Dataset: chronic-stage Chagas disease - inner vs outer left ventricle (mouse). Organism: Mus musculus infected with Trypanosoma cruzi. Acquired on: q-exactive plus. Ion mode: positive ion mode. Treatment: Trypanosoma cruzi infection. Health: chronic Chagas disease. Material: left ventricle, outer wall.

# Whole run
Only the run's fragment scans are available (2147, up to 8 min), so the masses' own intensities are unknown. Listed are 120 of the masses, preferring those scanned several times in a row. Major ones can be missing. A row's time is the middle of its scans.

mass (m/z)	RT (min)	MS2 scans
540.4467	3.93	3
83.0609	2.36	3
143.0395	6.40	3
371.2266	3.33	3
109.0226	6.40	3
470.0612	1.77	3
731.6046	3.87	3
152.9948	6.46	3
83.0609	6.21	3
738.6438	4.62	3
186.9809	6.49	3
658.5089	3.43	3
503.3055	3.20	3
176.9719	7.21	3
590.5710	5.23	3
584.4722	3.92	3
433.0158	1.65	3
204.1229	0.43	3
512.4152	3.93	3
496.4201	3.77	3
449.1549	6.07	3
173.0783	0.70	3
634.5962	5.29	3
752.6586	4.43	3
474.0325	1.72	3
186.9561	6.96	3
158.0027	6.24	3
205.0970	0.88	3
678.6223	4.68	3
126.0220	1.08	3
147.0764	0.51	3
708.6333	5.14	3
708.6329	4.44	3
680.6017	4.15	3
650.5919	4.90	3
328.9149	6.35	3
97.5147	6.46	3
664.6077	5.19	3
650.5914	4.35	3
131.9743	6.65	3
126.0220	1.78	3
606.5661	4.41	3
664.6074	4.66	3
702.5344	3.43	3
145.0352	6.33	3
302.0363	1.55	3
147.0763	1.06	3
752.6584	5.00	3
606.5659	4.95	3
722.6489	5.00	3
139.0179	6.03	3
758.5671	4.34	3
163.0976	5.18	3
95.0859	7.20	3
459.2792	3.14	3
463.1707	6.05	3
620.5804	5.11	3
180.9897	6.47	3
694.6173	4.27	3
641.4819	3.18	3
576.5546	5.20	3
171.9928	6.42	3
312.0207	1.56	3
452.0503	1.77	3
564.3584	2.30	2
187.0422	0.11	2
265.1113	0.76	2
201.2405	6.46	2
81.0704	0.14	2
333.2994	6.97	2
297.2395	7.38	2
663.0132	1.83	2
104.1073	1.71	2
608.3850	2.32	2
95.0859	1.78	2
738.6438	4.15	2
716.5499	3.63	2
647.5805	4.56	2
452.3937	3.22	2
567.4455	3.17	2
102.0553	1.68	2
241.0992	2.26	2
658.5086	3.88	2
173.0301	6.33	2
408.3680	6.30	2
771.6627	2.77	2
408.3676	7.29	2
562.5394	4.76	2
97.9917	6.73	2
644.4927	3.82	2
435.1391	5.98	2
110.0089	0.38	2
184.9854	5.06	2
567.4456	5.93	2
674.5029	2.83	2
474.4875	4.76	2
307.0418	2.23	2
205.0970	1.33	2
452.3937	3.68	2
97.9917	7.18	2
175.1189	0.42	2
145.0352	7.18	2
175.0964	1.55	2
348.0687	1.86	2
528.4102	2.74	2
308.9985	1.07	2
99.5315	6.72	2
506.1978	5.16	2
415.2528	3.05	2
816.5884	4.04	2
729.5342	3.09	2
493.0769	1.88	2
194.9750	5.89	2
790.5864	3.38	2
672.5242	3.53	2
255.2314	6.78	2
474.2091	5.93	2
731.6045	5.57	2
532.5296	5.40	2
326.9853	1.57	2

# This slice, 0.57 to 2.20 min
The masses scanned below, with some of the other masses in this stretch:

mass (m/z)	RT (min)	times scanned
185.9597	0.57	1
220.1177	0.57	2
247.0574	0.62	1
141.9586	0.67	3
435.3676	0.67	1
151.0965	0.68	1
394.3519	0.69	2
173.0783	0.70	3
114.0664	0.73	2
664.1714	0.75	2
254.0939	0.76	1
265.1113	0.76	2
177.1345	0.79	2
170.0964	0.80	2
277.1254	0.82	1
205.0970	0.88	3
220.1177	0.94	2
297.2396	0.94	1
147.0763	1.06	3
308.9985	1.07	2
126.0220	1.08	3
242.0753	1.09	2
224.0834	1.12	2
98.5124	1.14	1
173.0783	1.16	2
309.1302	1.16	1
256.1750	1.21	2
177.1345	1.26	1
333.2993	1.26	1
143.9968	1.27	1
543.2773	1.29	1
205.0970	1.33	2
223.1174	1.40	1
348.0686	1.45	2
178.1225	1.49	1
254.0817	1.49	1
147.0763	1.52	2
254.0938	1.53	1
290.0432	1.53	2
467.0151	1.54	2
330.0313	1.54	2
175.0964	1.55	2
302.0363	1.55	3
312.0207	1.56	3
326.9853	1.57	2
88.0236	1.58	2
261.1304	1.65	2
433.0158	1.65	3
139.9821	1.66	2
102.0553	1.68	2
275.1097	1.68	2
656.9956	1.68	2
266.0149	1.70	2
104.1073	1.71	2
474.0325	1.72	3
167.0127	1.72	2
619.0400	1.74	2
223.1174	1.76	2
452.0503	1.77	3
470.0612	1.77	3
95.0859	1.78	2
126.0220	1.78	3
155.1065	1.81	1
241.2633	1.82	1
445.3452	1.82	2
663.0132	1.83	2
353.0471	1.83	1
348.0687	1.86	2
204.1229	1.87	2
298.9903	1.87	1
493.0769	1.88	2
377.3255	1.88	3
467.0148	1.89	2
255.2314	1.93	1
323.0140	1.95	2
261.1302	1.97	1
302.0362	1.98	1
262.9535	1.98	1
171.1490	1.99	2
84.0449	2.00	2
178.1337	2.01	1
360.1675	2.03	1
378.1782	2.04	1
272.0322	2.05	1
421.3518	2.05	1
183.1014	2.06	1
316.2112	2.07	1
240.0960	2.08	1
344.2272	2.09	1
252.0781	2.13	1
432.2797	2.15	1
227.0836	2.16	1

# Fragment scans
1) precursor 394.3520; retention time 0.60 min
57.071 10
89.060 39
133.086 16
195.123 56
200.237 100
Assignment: Best ion formula, uncertain: C21H48NO5+.
Peak formulas, by exact mass:
200.237: C13H30N+
195.123: C8H19O5+
57.071: C4H9+

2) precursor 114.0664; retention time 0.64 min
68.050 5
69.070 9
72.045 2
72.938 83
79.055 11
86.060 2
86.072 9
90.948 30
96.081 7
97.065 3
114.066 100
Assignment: Best ion formula, uncertain: C4H8N3O+.

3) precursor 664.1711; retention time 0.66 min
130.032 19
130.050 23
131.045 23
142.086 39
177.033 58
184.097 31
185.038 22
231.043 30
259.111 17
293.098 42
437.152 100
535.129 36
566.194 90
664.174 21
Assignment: Losses from the precursor: H3PO4 to 566.194, C5H7NO3 to 535.129. Low-mass fragments fit 142.086 C7H12NO2+, 130.050 C5H8NO3+.

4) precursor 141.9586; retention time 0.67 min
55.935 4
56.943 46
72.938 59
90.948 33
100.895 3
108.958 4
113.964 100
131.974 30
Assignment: Likely inorganic or metal-containing ion.

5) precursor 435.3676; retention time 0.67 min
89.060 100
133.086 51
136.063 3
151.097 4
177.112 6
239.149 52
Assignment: Tentatively CCCCCCCCCCCCCCOCCOCCOCCOCCOCCO or a related isomer (C24H50O6, [M+H]+).
Peak formulas, by exact mass:
239.149: C10H23O6+
Chance of each structure for C24H50O6 [M+H]+:
CCCCCCCCCCCCCCOCCOCCOCCOCCOCCO: 33%
CCCCCCCCCCCCC(C)OCCOCCOCCOCCOCCO (in silico): 3%
other: 64%

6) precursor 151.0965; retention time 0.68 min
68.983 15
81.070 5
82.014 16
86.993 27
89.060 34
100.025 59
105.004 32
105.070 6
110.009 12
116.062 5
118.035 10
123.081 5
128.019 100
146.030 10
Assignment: Composition C6H15O4+; not identified further. Much of the strong signal is not assigned to this ion.

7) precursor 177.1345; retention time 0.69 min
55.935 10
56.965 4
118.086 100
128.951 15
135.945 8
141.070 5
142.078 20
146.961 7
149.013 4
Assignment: Low-mass fragments fit 118.086 C5H12NO2+.

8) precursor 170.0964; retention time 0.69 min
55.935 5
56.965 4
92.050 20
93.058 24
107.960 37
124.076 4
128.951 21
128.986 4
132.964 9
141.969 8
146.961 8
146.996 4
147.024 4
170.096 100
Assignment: Composition C12H12N+; not identified further.

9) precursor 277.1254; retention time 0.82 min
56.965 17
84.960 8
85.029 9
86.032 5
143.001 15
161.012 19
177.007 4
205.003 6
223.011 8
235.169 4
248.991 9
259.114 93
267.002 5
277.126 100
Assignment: Formula candidates: C16H21O2S+ 0.39. Losses from the precursor: H2O to 259.114. Low-mass fragments fit 85.029 C4H5O2+.

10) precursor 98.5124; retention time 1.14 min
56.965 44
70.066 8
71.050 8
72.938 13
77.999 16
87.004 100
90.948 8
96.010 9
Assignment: Unknown.

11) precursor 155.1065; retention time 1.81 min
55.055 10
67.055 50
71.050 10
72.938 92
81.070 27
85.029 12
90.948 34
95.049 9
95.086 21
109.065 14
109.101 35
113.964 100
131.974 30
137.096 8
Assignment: Likely formula C9H14O2 ([M+H]+, ion C9H15O2+). Much of the strong signal is not assigned to this ion.

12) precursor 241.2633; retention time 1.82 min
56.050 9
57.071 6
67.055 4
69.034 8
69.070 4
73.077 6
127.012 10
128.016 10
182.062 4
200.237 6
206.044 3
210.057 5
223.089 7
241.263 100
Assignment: Low-mass fragments fit 73.077 C3H9N2+, 69.070 C5H9+, 57.071 C4H9+, 56.050 C3H6N+.

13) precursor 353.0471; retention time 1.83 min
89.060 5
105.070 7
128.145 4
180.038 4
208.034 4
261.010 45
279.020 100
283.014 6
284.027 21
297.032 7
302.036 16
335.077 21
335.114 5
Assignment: Low-mass fragments fit 105.070 C8H9+, 89.060 C4H9O2+.

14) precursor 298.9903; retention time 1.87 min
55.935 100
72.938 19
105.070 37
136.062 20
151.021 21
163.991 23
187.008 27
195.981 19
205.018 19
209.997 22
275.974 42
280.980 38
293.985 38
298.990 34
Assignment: Likely iron adduct ion: FeC10H13NO4S+.

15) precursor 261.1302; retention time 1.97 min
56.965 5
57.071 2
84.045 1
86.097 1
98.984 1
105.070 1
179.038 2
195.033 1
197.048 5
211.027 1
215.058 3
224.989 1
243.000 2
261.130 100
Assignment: Low-mass fragments fit 105.070 C8H9+, 57.071 C4H9+.

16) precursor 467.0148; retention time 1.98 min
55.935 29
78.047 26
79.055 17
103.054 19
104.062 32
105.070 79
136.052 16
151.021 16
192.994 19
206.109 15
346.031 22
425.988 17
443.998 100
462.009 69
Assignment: Likely iron adduct ion: FeC17H17NO11+.

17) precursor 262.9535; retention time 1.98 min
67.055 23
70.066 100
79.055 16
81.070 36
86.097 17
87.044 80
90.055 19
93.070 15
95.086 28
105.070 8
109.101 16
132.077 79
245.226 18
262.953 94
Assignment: No confident match or formula.

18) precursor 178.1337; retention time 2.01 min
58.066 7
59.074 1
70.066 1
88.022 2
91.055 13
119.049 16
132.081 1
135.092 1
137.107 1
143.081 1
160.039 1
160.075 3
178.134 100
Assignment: Best ion formula, uncertain: C10H16N3+.

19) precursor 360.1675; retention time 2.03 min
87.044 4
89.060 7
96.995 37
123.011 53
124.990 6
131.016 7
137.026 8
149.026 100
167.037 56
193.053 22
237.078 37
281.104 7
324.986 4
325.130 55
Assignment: Losses from the precursor: H2O + NH3 to 325.130. Low-mass fragments fit 89.060 C4H9O2+.

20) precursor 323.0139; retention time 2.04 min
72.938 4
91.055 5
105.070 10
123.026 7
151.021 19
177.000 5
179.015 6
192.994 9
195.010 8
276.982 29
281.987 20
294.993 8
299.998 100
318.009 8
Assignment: Likely iron adduct ion: FeC12H15N2O3S+.

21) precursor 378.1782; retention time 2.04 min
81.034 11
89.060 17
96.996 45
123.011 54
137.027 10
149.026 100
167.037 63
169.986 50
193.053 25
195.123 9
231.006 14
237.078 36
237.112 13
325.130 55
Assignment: Best ion formula, uncertain: C13H32NO9S+.

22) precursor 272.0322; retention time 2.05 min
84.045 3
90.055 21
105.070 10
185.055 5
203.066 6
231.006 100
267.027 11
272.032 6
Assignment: Formula candidates: C11H11ClNO5+ 0.24. Low-mass fragments fit 105.070 C8H9+, 90.055 C3H8NO2+.

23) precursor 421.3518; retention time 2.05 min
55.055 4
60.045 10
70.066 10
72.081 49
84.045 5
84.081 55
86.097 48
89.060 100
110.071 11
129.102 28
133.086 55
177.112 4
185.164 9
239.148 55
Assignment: Low-mass fragments fit 110.071 C5H8N3+, 89.060 C4H9O2+, 86.097 C5H12N+, 84.081 C5H10N+, 84.045 C4H6NO+, 72.081 C4H10N+, 70.066 C4H8N+, 60.045 C2H6NO+. Commonly read as 89.060 (polyethylene glycol unit), 86.097 (leucine or isoleucine immonium), 84.081 (lysine or pipecolate immonium), though other structures fit.

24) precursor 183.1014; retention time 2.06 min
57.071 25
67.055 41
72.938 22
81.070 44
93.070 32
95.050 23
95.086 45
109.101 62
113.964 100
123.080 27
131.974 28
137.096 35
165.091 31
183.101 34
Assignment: Likely formula C10H14O3 ([M+H]+, ion C10H15O3+).
Peak formulas, by exact mass:
183.101: C10H15O3+ (precursor)
165.091: C10H13O2+ (H2O lost)
137.096: C9H13O+ (CH2O2 lost)
123.080: C8H11O+ (C2H4O2 lost)
109.101: C8H13+ (C2H2O3 lost)
95.086: C7H11+ (C3H4O3 lost)
95.050: C6H7O+ (C4H8O2 lost)
93.070: C7H9+ (C3H6O3 lost)
81.070: C6H9+
67.055: C5H7+
57.071: C4H9+

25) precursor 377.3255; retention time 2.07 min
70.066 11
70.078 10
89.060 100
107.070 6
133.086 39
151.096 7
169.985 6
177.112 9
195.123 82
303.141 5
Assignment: Low-mass fragments fit 107.070 C4H11O3+, 89.060 C4H9O2+, 70.066 C4H8N+. Commonly read as 89.060 (polyethylene glycol unit), though other structures fit.

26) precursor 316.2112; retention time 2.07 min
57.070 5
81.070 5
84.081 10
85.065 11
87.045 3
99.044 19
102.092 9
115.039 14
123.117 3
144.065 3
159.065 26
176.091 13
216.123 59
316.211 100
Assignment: Tentatively COC(=O)CCC(=O)OCCN1C(C)(C)CC(O)CC1(C)C or a related isomer (C16H29NO5, [M+H]+).
Peak formulas, by exact mass:
316.211: C16H30NO5+ (precursor)
216.123: C10H18NO4+
176.091: C7H14NO4+
159.065: C7H11O4+
144.065: C6H10NO3+
123.117: C9H15+
115.039: C5H7O3+
102.092: C5H12NO+
99.044: C5H7O2+
87.045: C4H7O2+
85.065: C5H9O+
84.081: C5H10N+
81.070: C6H9+
57.070: C4H9+
Chance of each structure for C16H29NO5 [M+H]+:
COC(=O)CCC(=O)OCCN1C(C)(C)CC(O)CC1(C)C: 38%
C=C(CC(=O)OC)OOCCN1C(C)(C)CC(O)CC1(C)C: 6%
COC(=O)CCC(=O)OCCN1C(C)(C)CCC(O)C1(C)C: 3%
other: 53%

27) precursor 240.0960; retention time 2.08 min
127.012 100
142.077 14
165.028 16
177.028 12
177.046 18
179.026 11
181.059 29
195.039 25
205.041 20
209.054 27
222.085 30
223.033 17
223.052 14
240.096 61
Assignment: Losses from the precursor: H2O to 222.085, CH5N to 209.054, C2H7N to 195.039.

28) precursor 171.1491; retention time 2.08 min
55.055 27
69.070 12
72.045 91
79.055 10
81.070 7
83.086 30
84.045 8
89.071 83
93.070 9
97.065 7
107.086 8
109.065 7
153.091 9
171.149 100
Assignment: Likely formula C9H18N2O ([M+H]+, ion C9H19N2O+).
Peak formulas, by exact mass:
171.149: C9H19N2O+ (precursor)
107.086: C8H11+
97.065: C6H9O+ (C3H10N2 lost)
93.070: C7H9+
89.071: C3H9N2O+ (C6H10 lost)
84.045: C4H6NO+ (C5H13N lost)
83.086: C6H11+ (C3H8N2O lost)
81.070: C6H9+ (C3H10N2O lost)
79.055: C6H7+
72.045: C3H6NO+ (C6H13N lost)
69.070: C5H9+
55.055: C4H7+
Chance of each structure for C9H18N2O [M+H]+:
3-Cyclohexyl-1,1-dimethylurea, CN(C)C(=O)NC1CCCCC1: 46%
other: 54%

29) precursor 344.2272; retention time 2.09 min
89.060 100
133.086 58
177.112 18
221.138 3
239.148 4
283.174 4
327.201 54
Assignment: Tentatively heptaethylene glycol, OCCOCCOCCOCCOCCOCCOCCO (C14H30O8, [M+NH4]+).
Peak formulas, by exact mass:
327.201: C14H31O8+ (NH3 lost)
89.060: C4H9O2+
Chance of each structure for C14H30O8 [M+NH4]+:
heptaethylene glycol, OCCOCCOCCOCCOCCOCCOCCO: 63%
other: 37%

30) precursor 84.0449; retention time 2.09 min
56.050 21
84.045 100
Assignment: Likely formula C4H5NO ([M+H]+, ion C4H6NO+).
Peak formulas, by exact mass:
84.045: C4H6NO+ (precursor)
56.050: C3H6N+ (CO lost)

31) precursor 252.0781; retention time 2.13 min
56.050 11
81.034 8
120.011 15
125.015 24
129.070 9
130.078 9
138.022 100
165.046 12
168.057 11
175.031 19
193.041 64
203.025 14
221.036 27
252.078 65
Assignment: Likely formula C13H14ClNO2 ([M+H]+, ion C13H15ClNO2+).
Peak formulas, by exact mass:
252.078: C13H15ClNO2+ (precursor)
221.036: C12H10ClO2+ (CH5N lost)
203.025: C12H8ClO+
193.041: C11H10ClO+ (C2H5NO lost)
175.031: C11H8Cl+ (C2H7NO2 lost)
168.057: C9H11ClN+ (C4H4O2 lost)
165.046: C10H10Cl+ (C3H5NO2 lost)
129.070: C10H9+
125.015: C7H6Cl+
81.034: C5H5O+
56.050: C3H6N+
Chance of each structure for C13H14ClNO2 [M+H]+:
CNC1(c2ccccc2Cl)CCC=C(O)C1=O (in silico): 7%
CNC1(c2ccccc2Cl)CC(O)C=CC1=O (in silico): 4%
other: 89%

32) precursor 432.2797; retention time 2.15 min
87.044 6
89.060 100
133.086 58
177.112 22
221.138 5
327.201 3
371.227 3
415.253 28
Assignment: [M+NH4]+ of C18H38O10, probably Nonaethylene glycol, OCCOCCOCCOCCOCCOCCOCCOCCOCCO. Class: Organooxygen compounds.
Peak formulas, by exact mass:
415.253: C18H39O10+ (NH3 lost)
221.138: C10H21O5+ from *CCOCCOCCOCCOCCO
89.060: C4H9O2+ from *CCOCCO
87.044: C4H7O2+
Chance of each structure for C18H38O10 [M+NH4]+:
Nonaethylene glycol, OCCOCCOCCOCCOCCOCCOCCOCCOCCO: 88%
other: 12%

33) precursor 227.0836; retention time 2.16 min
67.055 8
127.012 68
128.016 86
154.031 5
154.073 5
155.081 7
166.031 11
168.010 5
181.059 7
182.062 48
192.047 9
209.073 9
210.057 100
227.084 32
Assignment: Likely iron adduct ion: FeC9H19N2O+.

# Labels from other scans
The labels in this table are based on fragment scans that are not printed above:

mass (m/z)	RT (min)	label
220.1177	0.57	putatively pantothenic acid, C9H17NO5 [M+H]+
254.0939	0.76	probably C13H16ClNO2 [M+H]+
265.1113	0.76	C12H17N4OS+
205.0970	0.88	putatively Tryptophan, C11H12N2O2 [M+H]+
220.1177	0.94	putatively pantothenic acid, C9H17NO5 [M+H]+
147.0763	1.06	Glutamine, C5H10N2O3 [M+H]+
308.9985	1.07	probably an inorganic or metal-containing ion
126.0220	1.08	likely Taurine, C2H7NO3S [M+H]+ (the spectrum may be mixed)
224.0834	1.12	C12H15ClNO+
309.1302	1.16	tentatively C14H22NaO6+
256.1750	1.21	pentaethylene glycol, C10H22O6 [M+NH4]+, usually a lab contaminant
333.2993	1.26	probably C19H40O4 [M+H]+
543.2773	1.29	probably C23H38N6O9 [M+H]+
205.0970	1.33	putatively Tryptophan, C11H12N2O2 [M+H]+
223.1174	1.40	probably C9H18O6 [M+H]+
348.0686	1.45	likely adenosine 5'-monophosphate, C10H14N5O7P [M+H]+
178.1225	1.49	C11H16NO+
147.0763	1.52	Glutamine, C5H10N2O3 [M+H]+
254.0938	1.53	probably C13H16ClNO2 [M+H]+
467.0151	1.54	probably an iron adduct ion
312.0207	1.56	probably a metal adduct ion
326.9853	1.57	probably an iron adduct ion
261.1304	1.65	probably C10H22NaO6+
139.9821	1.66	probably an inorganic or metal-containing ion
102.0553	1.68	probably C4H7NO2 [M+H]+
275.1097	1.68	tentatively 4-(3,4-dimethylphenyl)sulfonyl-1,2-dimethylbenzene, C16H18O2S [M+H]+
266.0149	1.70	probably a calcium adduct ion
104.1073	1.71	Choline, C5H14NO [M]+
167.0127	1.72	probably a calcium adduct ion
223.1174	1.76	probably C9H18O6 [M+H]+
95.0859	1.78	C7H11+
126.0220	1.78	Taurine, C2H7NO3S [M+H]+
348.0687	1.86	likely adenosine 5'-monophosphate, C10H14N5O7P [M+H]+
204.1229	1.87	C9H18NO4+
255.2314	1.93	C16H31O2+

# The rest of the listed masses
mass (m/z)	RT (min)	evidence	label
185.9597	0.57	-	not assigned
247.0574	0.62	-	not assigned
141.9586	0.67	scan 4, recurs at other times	probably an inorganic or metal-containing ion (perhaps background, or a peak's tail)
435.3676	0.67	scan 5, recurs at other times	tentatively CCCCCCCCCCCCCCOCCOCCOCCOCCOCCO or an isomer, C24H50O6 [M+H]+, usually a lab contaminant (perhaps background, or a peak's tail)
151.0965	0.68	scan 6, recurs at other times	probably C6H15O4+ (the spectrum may be mixed) (perhaps background, or a peak's tail)
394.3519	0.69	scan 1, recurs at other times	tentatively C21H48NO5+ (perhaps background, or a peak's tail)
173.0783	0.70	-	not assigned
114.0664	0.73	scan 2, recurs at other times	tentatively C4H8N3O+ (perhaps background, or a peak's tail)
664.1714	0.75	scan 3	not assigned
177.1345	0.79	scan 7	not assigned
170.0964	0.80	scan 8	probably C12H12N+
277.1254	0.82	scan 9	not assigned
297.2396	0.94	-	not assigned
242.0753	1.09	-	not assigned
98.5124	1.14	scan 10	not assigned
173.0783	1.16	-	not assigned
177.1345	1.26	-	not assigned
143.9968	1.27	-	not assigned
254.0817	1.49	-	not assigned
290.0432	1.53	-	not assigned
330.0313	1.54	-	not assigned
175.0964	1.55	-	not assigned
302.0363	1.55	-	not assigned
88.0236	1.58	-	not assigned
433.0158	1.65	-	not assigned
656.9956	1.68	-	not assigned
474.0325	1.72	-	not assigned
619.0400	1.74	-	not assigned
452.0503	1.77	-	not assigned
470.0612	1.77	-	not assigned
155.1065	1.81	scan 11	probably C9H14O2 [M+H]+ (the spectrum may be mixed)
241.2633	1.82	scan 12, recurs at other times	not assigned (perhaps background, or a peak's tail)
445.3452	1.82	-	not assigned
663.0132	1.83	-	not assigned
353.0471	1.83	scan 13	not assigned
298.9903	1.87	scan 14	probably an iron adduct ion
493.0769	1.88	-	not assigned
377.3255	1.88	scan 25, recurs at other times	not assigned (perhaps background, or a peak's tail)
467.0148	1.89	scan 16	probably an iron adduct ion
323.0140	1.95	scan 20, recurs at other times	probably an iron adduct ion (perhaps background, or a peak's tail)
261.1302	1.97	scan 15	not assigned
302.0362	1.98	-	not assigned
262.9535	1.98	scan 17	not assigned
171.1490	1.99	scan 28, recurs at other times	probably C9H18N2O [M+H]+ (perhaps background, or a peak's tail)
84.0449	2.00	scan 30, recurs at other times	probably C4H5NO [M+H]+ (perhaps background, or a peak's tail)
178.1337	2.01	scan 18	tentatively C10H16N3+
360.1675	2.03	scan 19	not assigned
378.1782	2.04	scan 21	tentatively C13H32NO9S+
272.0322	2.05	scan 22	not assigned
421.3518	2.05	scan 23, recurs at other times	not assigned (perhaps background, or a peak's tail)
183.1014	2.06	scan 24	probably C10H14O3 [M+H]+
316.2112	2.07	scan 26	tentatively COC(=O)CCC(=O)OCCN1C(C)(C)CC(O)CC1(C)C or an isomer, C16H29NO5 [M+H]+, usually a lab contaminant
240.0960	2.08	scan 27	not assigned
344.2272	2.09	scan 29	tentatively heptaethylene glycol, C14H30O8 [M+NH4]+, usually a lab contaminant
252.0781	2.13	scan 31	probably C13H14ClNO2 [M+H]+
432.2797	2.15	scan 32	likely Nonaethylene glycol, C18H38O10 [M+NH4]+, usually a lab contaminant
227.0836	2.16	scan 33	probably an iron adduct ion